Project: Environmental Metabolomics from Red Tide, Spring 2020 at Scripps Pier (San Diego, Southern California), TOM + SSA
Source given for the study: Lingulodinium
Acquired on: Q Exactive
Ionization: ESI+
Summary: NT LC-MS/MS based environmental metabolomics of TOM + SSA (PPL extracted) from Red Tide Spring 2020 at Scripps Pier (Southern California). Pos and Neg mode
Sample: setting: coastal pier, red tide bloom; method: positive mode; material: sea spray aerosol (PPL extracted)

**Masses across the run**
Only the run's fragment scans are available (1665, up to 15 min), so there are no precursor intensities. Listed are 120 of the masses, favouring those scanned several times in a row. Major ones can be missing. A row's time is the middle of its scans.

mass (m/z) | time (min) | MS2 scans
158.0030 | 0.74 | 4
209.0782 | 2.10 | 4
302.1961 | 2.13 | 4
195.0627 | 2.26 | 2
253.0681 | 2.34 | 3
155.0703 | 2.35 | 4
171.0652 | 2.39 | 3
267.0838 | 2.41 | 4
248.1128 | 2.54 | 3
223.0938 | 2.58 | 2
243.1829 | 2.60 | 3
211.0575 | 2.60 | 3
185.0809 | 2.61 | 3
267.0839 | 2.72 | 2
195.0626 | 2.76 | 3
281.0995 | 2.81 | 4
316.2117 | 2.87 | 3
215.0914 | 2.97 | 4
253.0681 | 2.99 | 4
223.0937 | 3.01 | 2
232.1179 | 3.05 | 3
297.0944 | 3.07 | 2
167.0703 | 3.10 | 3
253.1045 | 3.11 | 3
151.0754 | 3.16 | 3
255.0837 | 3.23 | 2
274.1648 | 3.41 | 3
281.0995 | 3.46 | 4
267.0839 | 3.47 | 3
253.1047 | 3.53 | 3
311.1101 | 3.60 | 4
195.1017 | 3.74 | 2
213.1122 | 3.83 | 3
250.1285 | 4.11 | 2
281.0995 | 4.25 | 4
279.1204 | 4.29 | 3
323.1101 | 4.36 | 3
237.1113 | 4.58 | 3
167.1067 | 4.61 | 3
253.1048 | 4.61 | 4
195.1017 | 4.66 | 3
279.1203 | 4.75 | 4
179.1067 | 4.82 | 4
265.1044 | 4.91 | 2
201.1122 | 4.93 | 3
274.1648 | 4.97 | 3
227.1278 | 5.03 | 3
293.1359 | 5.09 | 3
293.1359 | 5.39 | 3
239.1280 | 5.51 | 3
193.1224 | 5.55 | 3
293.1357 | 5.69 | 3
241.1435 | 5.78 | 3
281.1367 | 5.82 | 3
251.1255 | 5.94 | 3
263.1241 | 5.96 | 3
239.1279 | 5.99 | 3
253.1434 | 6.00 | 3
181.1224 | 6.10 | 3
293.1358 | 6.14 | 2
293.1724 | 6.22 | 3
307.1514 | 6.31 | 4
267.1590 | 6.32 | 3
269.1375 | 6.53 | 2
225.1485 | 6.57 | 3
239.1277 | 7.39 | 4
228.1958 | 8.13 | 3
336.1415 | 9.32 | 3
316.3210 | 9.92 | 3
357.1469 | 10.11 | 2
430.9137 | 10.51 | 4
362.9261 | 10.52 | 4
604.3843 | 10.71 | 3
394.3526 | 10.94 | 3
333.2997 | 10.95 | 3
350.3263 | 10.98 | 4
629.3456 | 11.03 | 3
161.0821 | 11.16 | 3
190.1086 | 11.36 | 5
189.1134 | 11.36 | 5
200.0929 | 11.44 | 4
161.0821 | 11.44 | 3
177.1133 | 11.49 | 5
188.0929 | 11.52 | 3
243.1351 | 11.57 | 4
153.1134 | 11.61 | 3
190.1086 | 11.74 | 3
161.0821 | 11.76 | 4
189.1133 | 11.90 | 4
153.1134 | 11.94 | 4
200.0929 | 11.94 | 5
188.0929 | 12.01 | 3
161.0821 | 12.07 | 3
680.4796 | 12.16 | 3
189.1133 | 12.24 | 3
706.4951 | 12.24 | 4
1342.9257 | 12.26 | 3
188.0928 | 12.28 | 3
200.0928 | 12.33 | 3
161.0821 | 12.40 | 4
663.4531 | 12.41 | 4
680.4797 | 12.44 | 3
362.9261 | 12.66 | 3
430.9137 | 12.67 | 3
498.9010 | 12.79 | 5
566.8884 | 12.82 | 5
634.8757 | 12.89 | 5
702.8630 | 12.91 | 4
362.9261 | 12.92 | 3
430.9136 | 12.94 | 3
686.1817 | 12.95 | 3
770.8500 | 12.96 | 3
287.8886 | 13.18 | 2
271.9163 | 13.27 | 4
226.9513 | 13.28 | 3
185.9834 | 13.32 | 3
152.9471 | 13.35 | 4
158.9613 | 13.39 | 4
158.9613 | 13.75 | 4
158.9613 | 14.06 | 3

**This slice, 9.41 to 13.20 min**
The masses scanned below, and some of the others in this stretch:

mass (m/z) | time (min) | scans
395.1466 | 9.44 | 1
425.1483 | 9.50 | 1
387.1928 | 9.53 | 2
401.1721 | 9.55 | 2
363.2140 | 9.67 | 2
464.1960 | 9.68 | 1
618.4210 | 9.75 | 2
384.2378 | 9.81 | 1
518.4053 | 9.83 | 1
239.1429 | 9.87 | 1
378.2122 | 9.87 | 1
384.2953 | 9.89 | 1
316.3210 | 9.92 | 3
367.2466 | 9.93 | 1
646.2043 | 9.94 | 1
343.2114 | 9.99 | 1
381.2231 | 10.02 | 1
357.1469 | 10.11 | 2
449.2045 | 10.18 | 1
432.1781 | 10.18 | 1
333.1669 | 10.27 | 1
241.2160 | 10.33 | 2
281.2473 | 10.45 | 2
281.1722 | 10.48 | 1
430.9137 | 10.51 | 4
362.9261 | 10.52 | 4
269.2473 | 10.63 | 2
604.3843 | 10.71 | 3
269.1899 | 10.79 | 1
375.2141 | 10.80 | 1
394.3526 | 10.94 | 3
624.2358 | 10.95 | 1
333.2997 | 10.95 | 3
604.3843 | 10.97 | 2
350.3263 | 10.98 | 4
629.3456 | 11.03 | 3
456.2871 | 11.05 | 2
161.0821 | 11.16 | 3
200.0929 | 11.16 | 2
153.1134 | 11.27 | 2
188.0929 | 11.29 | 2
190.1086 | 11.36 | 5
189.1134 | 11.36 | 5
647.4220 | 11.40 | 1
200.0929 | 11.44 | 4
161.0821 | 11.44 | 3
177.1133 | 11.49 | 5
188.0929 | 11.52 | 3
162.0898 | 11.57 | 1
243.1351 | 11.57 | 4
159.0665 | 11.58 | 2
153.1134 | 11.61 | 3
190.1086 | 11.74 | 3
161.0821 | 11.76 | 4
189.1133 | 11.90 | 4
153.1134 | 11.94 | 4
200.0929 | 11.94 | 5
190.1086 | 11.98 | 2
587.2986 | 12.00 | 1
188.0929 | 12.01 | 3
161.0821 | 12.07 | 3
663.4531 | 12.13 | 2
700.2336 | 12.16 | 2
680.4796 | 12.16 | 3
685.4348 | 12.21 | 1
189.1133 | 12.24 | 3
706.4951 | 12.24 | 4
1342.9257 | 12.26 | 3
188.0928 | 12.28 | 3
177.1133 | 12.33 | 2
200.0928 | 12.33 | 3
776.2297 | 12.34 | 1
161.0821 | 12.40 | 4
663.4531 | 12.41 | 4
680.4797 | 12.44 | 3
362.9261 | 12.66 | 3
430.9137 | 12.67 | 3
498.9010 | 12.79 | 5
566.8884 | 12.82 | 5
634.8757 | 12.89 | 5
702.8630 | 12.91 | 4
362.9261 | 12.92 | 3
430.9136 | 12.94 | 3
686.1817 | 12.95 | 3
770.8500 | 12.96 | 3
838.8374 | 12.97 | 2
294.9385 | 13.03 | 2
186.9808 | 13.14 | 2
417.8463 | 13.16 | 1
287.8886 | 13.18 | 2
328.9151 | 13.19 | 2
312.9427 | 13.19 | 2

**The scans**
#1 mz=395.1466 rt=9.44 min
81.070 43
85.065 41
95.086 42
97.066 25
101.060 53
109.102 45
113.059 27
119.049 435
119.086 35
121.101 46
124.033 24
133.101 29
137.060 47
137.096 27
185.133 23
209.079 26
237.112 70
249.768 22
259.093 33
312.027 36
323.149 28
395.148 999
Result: Ion formula probably C21H24NaO6+.
Annotated peaks:
- 395.148 C21H24NaO6+ precursor
- 237.112 C13H17O4+
- 209.079 C9H14NaO4+
- 185.133 C14H17+
- 137.096 C9H13O+
- 137.060 C8H9O2+
- 133.101 C10H13+
- 121.101 C9H13+
- 119.086 C9H11+
- 119.049 C8H7O+
- 113.059 C6H9O2+
- 109.102 C8H13+
- 101.060 C5H9O2+
- 97.066 C6H9O+
- 95.086 C7H11+
- 85.065 C5H9O+
- 81.070 C6H9+
Ranked candidates for C21H24O6 [M+Na]+:
- Cc1ccc(C(=O)OCC(CO)(CO)COC(=O)c2ccc(C)cc2)cc1 (in silico) 12%
- not listed 88%

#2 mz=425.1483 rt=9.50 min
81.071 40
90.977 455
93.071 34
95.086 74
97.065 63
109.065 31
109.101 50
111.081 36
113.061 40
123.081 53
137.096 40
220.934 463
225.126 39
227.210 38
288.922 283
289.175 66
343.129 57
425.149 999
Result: Fragments with one fitting formula: 123.081 C8H11O+, 113.061 C6H9O2+, 111.081 C7H11O+, 109.101 C8H13+, 109.065 C7H9O+, 97.065 C6H9O+, 95.086 C7H11+, 93.071 C7H9+, 81.071 C6H9+. No formula scored well. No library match.

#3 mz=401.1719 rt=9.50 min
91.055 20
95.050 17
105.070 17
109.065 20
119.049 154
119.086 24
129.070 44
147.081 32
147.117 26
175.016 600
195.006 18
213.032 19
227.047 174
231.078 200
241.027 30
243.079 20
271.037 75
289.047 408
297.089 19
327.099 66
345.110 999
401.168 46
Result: Precursor loses C4H8 to 345.110. Ranked ion formulas (unconfirmed): C19H30O7P+ 0.36; C24H26NaO4+ 0.09. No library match.

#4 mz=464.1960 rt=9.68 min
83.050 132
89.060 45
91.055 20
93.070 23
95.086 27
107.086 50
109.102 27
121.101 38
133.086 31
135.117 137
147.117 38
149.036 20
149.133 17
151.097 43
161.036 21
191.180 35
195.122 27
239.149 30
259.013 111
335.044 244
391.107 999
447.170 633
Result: Fragments with one fitting formula: 135.117 C10H15+, 107.086 C8H11+, 83.050 C5H7O+. No formula scored well. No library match.

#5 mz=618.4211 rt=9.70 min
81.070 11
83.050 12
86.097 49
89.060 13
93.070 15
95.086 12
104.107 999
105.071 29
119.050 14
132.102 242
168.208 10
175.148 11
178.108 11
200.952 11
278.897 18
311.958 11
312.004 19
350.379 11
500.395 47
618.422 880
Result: Fragments with one fitting formula: 132.102 C6H14NO2+, 104.107 C5H14NO+. Often a marker: 104.107 (choline); isomers are possible. Ranked ion formulas (unconfirmed): C32H60NO10+ 0.78. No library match.

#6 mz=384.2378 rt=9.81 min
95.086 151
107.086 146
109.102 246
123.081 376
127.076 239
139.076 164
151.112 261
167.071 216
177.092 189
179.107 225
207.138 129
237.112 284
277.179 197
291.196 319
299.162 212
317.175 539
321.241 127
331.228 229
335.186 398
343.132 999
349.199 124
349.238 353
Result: Ion formula probably C20H34NO6+. This scan alone may not settle the call.
Annotated peaks:
- 335.186 C19H27O5+
- 317.175 C19H25O4+
- 291.196 C18H27O3+ loss of C2H7NO3
- 237.112 C13H17O4+
- 207.138 C13H19O2+
- 179.107 C11H15O2+
- 177.092 C11H13O2+
- 167.071 C9H11O3+
- 151.112 C10H15O+
- 139.076 C8H11O2+
- 127.076 C7H11O2+
- 123.081 C8H11O+
- 109.102 C8H13+
- 107.086 C8H11+
- 95.086 C7H11+

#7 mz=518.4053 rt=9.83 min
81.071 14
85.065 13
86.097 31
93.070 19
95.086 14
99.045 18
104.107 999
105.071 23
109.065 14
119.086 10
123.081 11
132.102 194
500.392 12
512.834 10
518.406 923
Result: [M+H]+ of C28H55NO7; a weak lead is LDGCC 18:0, CCCCCCCCCCCCCCCCCC(=O)OCC(O)COC(OCC[N+](C)(C)C)C(=O)[O-] or something close to it.
Annotated peaks:
- 518.406 C28H56NO7+ precursor
- 132.102 C6H14NO2+
- 104.107 C5H14NO+
Ranked candidates for C28H55NO7 [M+H]+:
- LDGCC 18:0, CCCCCCCCCCCCCCCCCC(=O)OCC(O)COC(OCC[N+](C)(C)C)C(=O)[O-] 30%
- not listed 70%

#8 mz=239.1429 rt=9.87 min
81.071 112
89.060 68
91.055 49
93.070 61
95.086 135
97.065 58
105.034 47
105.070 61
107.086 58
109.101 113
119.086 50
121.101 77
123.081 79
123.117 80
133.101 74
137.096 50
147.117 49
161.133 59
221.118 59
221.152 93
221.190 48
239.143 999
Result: Ion formula probably C17H19O+. This scan alone may not settle the call.
Annotated peaks:
- 239.143 C17H19O+ precursor
- 147.117 C11H15+ loss of C6H4O
- 137.096 C9H13O+
- 133.101 C10H13+
- 123.117 C9H15+
- 123.081 C8H11O+
- 121.101 C9H13+
- 119.086 C9H11+
- 109.101 C8H13+
- 107.086 C8H11+
- 105.070 C8H9+
- 105.034 C7H5O+
- 97.065 C6H9O+
- 95.086 C7H11+
- 93.070 C7H9+
- 91.055 C7H7+
- 81.071 C6H9+

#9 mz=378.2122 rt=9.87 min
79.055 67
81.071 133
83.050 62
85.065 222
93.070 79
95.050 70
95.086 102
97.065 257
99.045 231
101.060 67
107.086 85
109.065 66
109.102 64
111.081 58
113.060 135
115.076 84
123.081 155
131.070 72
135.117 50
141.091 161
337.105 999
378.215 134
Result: Ion formula probably C17H32NO8+.
Annotated peaks:
- 378.215 C17H32NO8+ precursor
- 141.091 C8H13O2+
- 135.117 C10H15+
- 131.070 C6H11O3+
- 123.081 C8H11O+
- 115.076 C6H11O2+
- 113.060 C6H9O2+
- 111.081 C7H11O+
- 109.102 C8H13+
- 109.065 C7H9O+
- 107.086 C8H11+
- 101.060 C5H9O2+
- 99.045 C5H7O2+
- 97.065 C6H9O+
- 95.086 C7H11+
- 95.050 C6H7O+
- 93.070 C7H9+
- 85.065 C5H9O+
- 83.050 C5H7O+
- 81.071 C6H9+
- 79.055 C6H7+
Ranked candidates for C17H28O8 [M+NH4]+:
- C(OCC(COCC1CO1)(COCC1CO1)COCC1CO1)C1CO1 23%
- not listed 77%

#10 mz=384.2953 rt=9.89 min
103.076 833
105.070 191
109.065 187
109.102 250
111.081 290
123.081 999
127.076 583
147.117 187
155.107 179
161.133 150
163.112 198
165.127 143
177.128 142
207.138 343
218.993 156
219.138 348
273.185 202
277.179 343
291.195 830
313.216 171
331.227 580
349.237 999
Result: Fragments with one fitting formula: 163.112 C11H15O+, 161.133 C12H17+, 147.117 C11H15+, 127.076 C7H11O2+, 123.081 C8H11O+, 111.081 C7H11O+, 109.102 C8H13+, 109.065 C7H9O+, 105.070 C8H9+, 103.076 C5H11O2+. No formula scored well. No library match.

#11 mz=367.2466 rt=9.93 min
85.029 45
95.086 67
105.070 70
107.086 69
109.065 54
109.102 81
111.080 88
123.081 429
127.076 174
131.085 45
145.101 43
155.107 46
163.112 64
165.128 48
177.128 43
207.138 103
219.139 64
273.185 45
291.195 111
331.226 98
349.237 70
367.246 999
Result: Precursor loses H2O to 349.237, 2 H2O to 331.226. Ranked ion formulas (unconfirmed): C21H35O5+ 0.78. Assuming C21H35O5+: assigned ions: 291.195 C18H27O3+, 273.185 C18H25O2+, 219.139 C14H19O2+, 207.138 C13H19O2+, 177.128 C12H17O+, 165.128 C11H17O+, 163.112 C11H15O+, 155.107 C9H15O2+, 145.101 C11H13+, 131.085 C10H11+, 127.076 C7H11O2+, 123.081 C8H11O+, 111.080 C7H11O+, 109.102 C8H13+, 109.065 C7H9O+, 107.086 C8H11+, 105.070 C8H9+, 95.086 C7H11+, 85.029 C4H5O2+. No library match. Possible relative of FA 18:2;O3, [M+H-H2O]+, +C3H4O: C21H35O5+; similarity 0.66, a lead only.

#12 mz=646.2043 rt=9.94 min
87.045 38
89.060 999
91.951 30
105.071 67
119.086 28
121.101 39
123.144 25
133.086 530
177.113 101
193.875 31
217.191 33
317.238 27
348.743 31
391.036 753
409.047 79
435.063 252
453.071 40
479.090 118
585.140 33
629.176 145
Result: Fragments with one fitting formula: 133.086 C6H13O3+, 105.071 C8H9+, 89.060 C4H9O2+. Often a marker: 133.086 (polyethylene glycol unit), 89.060 (polyethylene glycol unit); isomers are possible. No formula scored well. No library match.

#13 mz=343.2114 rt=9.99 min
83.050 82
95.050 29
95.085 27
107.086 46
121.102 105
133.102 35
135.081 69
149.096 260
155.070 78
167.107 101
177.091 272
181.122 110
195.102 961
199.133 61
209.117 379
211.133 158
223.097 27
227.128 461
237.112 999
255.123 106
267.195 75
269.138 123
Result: Ion C18H31O6+, likely [M+H]+ of C18H30O6; structure open.
Annotated peaks:
- 269.138 C14H21O5+ loss of C4H10O
- 267.195 C16H27O3+ loss of C2H4O3
- 255.123 C13H19O5+ loss of C5H12O
- 227.128 C12H19O4+
- 211.133 C12H19O3+
- 209.117 C12H17O3+
- 199.133 C11H19O3+
- 195.102 C11H15O3+
- 181.122 C11H17O2+
- 177.091 C11H13O2+
- 167.107 C10H15O2+
- 155.070 C8H11O3+
- 149.096 C10H13O+
- 135.081 C9H11O+
- 121.102 C9H13+
- 107.086 C8H11+
- 83.050 C5H7O+

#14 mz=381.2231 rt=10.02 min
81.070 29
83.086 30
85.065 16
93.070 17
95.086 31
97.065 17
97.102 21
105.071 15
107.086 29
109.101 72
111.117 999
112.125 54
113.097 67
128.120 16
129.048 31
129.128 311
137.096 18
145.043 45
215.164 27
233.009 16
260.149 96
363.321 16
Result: Fragments with one fitting formula: 129.128 C8H17O+, 113.097 C7H13O+, 111.117 C8H15+, 109.101 C8H13+. No formula scored well. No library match.

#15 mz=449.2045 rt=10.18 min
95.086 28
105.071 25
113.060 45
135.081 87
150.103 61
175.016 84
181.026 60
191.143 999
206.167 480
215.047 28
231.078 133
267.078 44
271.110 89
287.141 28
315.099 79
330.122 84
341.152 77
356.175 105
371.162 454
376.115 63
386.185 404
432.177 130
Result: Fragments with one fitting formula: 150.103 C8H12N3+, 135.081 C9H11O+. Ranked ion formulas (unconfirmed): C24H30N2NaO5+ 0.12. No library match.

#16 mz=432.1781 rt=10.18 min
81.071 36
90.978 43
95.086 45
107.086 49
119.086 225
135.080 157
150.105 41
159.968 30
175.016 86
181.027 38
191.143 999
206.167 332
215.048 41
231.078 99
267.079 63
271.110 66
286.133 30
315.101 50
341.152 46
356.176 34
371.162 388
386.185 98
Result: Ranked ion formulas (unconfirmed): C19H31NO8P+ 0.68. Assuming C19H31NO8P+: peaks explained: 371.162 C18H28O6P+, 341.152 C17H26O5P+, 315.101 C14H20O6P+, 271.110 C13H20O4P+, 267.079 C13H16O4P+, 215.048 C9H12O4P+, 191.143 C13H19O+, 175.016 C6H8O4P+, 135.080 C9H11O+, 119.086 C9H11+, 107.086 C8H11+, 95.086 C7H11+. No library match.

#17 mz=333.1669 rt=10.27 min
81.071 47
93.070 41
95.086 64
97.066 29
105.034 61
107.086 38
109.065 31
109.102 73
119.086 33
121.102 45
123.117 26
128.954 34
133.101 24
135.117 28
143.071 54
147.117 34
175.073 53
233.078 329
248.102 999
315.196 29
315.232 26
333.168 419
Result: Ion formula probably C17H26NaO5+. This ion alone may not settle the call.
Annotated peaks:
- 333.168 C17H26NaO5+ precursor
- 248.102 C12H17NaO4+•
- 233.078 C11H14NaO4+
- 175.073 C9H12NaO2+
- 143.071 C7H11O3+
- 121.102 C9H13+
- 109.102 C8H13+
- 105.034 C7H5O+
- 95.086 C7H11+
- 93.070 C7H9+
- 81.071 C6H9+

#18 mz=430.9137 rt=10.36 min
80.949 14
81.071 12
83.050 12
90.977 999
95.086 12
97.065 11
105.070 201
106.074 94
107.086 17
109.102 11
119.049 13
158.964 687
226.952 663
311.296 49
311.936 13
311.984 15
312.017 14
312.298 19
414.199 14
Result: Reads as salt cluster ion.

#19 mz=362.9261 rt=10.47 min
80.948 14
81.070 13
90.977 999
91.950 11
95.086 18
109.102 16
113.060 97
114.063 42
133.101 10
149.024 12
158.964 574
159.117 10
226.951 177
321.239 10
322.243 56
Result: Reads as salt cluster ion.

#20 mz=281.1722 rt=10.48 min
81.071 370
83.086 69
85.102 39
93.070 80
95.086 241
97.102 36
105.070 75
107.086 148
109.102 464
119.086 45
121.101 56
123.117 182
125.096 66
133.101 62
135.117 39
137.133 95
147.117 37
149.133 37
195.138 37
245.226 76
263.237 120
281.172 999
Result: Ion C14H26NaO4+, likely [M+Na]+ of C14H26O4; structure open.
Annotated peaks:
- 281.172 C14H26NaO4+ precursor
- 195.138 C12H19O2+
- 149.133 C11H17+
- 147.117 C11H15+
- 137.133 C10H17+
- 135.117 C10H15+
- 133.101 C10H13+
- 125.096 C8H13O+
- 123.117 C9H15+
- 121.101 C9H13+
- 119.086 C9H11+
- 109.102 C8H13+
- 107.086 C8H11+
- 105.070 C8H9+
- 97.102 C7H13+
- 95.086 C7H11+
- 93.070 C7H9+
- 85.102 C6H13+
- 83.086 C6H11+
- 81.071 C6H9+

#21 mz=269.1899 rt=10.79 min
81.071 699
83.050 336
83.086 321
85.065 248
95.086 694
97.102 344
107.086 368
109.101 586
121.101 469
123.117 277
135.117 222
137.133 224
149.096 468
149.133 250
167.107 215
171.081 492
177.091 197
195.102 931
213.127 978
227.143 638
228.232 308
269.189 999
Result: The ion is C19H25O+. This scan alone may not settle the call.
Annotated peaks:
- 269.189 C19H25O+ precursor
- 227.143 C16H19O+ loss of C3H6
- 213.127 C15H17O+ loss of C4H8
- 171.081 C12H11O+ loss of C7H14
- 149.133 C11H17+
- 149.096 C10H13O+
- 137.133 C10H17+
- 135.117 C10H15+
- 123.117 C9H15+
- 121.101 C9H13+
- 109.101 C8H13+
- 107.086 C8H11+
- 97.102 C7H13+
- 95.086 C7H11+
- 85.065 C5H9O+
- 83.086 C6H11+
- 83.050 C5H7O+
- 81.071 C6H9+

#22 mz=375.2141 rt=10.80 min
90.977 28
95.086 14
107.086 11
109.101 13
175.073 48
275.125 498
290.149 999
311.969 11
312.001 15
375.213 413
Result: Ion C20H32NaO5+, likely [M+Na]+ of C20H32O5; structure open.
Annotated peaks:
- 375.213 C20H32NaO5+ precursor
- 290.149 C15H23NaO4+•
- 275.125 C14H20NaO4+
- 175.073 C9H12NaO2+
Ranked candidates for C20H32O5 [M+Na]+:
- Thromboxane A2, CCCCCC(O)C=CC1OC2CC(O2)C1CC=CCCCC(=O)O 35%
- not listed 65%

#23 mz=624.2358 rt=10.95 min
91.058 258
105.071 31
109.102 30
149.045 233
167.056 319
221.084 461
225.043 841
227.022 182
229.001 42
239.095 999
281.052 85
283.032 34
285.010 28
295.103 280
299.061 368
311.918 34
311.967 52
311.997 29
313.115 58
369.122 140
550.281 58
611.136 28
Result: Reads as siloxane background ion.

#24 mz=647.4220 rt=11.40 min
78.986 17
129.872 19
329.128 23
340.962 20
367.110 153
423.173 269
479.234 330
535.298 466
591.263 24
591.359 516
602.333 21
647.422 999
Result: Ranked ion formulas (unconfirmed): C30H63O14+ 0.77. Top candidate: [M+H]+ of C30H62O14. Assuming C30H63O14+: fragment formulas: 591.359 C26H55O14+, 535.298 C22H47O14+, 479.234 C18H39O14+, 423.173 C14H31O14+, 367.110 C10H23O14+. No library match.

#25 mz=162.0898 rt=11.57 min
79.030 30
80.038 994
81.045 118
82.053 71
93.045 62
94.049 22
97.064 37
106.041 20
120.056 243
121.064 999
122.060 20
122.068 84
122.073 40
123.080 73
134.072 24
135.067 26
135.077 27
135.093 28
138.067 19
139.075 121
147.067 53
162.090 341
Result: Fragments with one fitting formula: 147.067 C7H7N4+, 120.056 C6H6N3+, 93.045 C5H5N2+. No formula scored well. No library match.

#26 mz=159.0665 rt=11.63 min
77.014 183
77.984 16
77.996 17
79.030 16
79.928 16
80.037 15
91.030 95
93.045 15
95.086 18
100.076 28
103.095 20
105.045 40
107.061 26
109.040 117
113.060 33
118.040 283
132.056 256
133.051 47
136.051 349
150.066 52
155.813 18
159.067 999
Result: The ion is C8H7N4+.
Annotated peaks:
- 159.067 C8H7N4+ precursor
- 133.051 C6H5N4+ loss of C2H2
- 132.056 C7H6N3+ loss of HCN
- 118.040 C6H4N3+ loss of C2H3N
- 105.045 C6H5N2+ loss of C2H2N2
- 93.045 C5H5N2+ loss of C3H2N2
- 91.030 C5H3N2+ loss of C3H4N2
- 79.030 C4H3N2+ loss of C4H4N2
- 77.014 C4HN2+ loss of C4H6N2

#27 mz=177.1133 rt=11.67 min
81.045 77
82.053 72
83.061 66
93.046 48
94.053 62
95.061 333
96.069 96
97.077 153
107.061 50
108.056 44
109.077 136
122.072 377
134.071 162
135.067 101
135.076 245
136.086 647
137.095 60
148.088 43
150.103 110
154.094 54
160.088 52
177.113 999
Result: The ion is C9H13N4+.
Annotated peaks:
- 177.113 C9H13N4+ precursor
- 160.088 C9H10N3+ loss of NH3
- 150.103 C8H12N3+ loss of HCN
- 148.088 C8H10N3+ loss of CH3N
- 135.067 C6H7N4+ loss of C3H6
- 134.071 C7H8N3+ loss of C2H5N
- 122.072 C6H8N3+ loss of C3H5N
- 109.077 C6H9N2+ loss of C3H4N2
- 108.056 C5H6N3+ loss of C4H7N
- 107.061 C6H7N2+ loss of C3H6N2
- 97.077 C5H9N2+ loss of C4H4N2
- 95.061 C5H7N2+ loss of C4H6N2
- 93.046 C5H5N2+ loss of C4H8N2
- 83.061 C4H7N2+ loss of C5H6N2
- 81.045 C4H5N2+ loss of C5H8N2

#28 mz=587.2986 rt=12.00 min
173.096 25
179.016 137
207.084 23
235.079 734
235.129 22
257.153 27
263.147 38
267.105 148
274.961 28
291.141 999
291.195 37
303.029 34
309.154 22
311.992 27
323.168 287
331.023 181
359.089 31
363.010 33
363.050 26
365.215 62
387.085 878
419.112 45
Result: Ion formula probably C30H52O5PS2+.
Annotated peaks:
- 419.112 C18H28O5PS2+
- 387.085 C17H24O4PS2+
- 331.023 C13H16O4PS2+
- 291.141 C17H23O2S+
- 235.079 C13H15O2S+
- 179.016 C9H7O2S+

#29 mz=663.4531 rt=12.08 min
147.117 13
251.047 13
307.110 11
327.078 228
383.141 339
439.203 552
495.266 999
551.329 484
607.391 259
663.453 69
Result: Tris(2,4-di-tert-butylphenyl)phosphate, C42H63O4P, [M+H]+, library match (level 2). SMILES CC(C)(C)c1ccc(OP(=O)(Oc2ccc(C(C)(C)C)cc2C(C)(C)C)Oc2ccc(C(C)(C)C)cc2C(C)(C)C)c(C(C)(C)C)c1.
Annotated peaks:
- 663.453 C42H64O4P+ precursor
- 607.391 C38H56O4P+ loss of C4H8
- 551.329 C34H48O4P+
- 495.266 C30H40O4P+
- 439.203 C26H32O4P+
- 383.141 C22H24O4P+

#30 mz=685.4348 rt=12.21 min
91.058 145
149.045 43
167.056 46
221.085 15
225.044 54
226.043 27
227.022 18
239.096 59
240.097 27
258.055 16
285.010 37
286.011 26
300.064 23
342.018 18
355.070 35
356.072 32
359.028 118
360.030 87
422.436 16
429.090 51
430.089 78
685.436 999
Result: Comes out with scan 29, and together they fit one molecule, C42H63O4P, as [M+H]+ there and [M+Na]+ here. That would make the ion C42H63NaO4P+.

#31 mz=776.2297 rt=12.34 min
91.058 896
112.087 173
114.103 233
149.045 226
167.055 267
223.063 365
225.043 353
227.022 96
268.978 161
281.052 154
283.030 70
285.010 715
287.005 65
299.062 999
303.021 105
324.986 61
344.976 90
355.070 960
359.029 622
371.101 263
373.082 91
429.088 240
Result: Fragments with one fitting formula: 149.045 C5H9O5+, 114.103 C5H12N3+, 112.087 C5H10N3+. No formula scored well. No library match.

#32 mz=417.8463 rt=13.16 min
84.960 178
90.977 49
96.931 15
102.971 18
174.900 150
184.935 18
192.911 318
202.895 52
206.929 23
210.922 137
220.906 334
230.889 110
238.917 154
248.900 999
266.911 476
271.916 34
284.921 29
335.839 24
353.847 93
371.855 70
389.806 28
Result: Reads as inorganic or metal-containing ion.

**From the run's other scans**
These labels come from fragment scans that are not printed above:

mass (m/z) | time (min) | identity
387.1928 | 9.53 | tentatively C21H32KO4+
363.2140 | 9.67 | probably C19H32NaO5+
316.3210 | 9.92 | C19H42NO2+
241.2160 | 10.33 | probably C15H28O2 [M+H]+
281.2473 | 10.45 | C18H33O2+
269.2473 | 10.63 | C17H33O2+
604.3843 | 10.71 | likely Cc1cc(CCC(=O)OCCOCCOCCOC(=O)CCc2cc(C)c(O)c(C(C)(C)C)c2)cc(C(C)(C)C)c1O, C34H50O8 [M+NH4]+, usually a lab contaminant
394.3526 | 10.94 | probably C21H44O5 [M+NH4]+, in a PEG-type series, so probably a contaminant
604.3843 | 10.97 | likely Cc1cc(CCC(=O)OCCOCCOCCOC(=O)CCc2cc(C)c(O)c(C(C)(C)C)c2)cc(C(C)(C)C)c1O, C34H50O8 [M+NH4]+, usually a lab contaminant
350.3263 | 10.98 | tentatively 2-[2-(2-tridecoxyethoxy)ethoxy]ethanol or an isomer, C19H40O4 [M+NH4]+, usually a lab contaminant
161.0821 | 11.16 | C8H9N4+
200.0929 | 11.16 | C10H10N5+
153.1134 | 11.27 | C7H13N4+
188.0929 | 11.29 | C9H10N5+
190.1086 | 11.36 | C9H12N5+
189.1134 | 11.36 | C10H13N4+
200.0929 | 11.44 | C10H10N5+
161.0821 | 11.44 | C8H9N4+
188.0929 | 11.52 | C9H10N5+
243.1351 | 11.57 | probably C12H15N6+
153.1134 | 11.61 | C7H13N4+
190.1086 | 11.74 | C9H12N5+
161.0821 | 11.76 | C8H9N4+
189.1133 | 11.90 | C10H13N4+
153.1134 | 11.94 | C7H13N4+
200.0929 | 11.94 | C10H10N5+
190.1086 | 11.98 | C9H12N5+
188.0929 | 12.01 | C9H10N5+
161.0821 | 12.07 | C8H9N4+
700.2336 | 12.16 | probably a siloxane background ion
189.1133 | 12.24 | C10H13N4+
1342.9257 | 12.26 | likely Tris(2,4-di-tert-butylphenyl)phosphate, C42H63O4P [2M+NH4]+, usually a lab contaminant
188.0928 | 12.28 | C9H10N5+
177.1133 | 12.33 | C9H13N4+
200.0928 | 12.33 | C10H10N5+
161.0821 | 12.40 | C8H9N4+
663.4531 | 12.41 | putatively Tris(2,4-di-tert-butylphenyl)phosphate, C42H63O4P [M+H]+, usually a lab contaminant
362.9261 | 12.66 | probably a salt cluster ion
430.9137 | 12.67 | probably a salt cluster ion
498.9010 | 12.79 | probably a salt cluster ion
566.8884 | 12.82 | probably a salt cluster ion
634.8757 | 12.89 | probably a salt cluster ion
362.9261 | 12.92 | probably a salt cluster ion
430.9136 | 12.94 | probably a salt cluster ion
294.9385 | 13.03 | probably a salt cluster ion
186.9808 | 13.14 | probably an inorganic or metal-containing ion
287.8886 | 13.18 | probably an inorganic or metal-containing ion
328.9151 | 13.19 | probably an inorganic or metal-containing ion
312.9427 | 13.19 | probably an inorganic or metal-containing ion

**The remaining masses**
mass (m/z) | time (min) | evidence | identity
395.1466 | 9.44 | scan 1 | tentatively C21H24NaO6+
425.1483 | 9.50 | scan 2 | not assigned
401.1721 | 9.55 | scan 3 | not assigned
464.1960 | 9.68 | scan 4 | not assigned
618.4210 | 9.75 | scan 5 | not assigned
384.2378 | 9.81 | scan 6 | tentatively C20H34NO6+
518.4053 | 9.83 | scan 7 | tentatively LDGCC 18:0 or an isomer, C28H55NO7 [M+H]+
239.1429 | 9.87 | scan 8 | tentatively C17H19O+
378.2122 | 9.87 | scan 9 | tentatively C17H32NO8+
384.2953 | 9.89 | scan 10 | not assigned
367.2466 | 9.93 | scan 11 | not assigned
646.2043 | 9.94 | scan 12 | not assigned
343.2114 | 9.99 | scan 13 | probably C18H30O6 [M+H]+
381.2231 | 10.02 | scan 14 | not assigned
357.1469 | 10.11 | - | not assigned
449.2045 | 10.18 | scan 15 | not assigned
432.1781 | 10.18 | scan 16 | not assigned
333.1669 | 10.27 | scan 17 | tentatively C17H26NaO5+
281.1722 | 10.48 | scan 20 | probably C14H26O4 [M+Na]+
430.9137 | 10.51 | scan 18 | probably a salt cluster ion
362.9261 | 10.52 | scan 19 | probably a salt cluster ion
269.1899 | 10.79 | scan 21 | probably C19H25O+
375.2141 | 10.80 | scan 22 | probably C20H32O5 [M+Na]+
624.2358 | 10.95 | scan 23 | probably a siloxane background ion
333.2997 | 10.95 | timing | probably [M+H]+ of the molecule that gives 350.3263 (tentatively 2-[2-(2-tridecoxyethoxy)ethoxy]ethanol or an isomer), usually a lab contaminant
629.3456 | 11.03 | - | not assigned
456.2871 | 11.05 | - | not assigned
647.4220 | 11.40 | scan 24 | not assigned
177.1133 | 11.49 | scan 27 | C9H13N4+
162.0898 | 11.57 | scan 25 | not assigned
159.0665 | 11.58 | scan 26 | C8H7N4+
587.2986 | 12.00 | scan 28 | tentatively C30H52O5PS2+
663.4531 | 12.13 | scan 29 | putatively Tris(2,4-di-tert-butylphenyl)phosphate, C42H63O4P [M+H]+, usually a lab contaminant
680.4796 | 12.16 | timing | probably [M+NH4]+ of the molecule that gives 663.4531 (putatively Tris(2,4-di-tert-butylphenyl)phosphate), usually a lab contaminant
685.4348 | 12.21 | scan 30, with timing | probably [M+Na]+ of the molecule that gives 663.4531 (putatively Tris(2,4-di-tert-butylphenyl)phosphate), usually a lab contaminant
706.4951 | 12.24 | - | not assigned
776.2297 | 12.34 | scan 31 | not assigned
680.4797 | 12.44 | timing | probably [M+NH4]+ of the molecule that gives 663.4531 (putatively Tris(2,4-di-tert-butylphenyl)phosphate), usually a lab contaminant
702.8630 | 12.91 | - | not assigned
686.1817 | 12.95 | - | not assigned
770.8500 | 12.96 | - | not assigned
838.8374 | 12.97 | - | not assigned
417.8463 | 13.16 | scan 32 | probably an inorganic or metal-containing ion

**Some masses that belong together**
- At 10.98 min, 2 masses probably come from one molecule, tentatively 2-[2-(2-tridecoxyethoxy)ethoxy]ethanol or an isomer (C19H40O4), usually a lab contaminant: 350.3263 [M+NH4]+ and 333.2997 [M+H]+.
- At 12.13 min, 3 masses probably come from one molecule, putatively Tris(2,4-di-tert-butylphenyl)phosphate (C42H63O4P), usually a lab contaminant: 663.4531 [M+H]+, 685.4348 [M+Na]+ and 680.4796 [M+NH4]+.
- At 12.41 min, 2 masses probably come from one molecule, putatively Tris(2,4-di-tert-butylphenyl)phosphate (C42H63O4P), usually a lab contaminant: 663.4531 [M+H]+ and 680.4797 [M+NH4]+.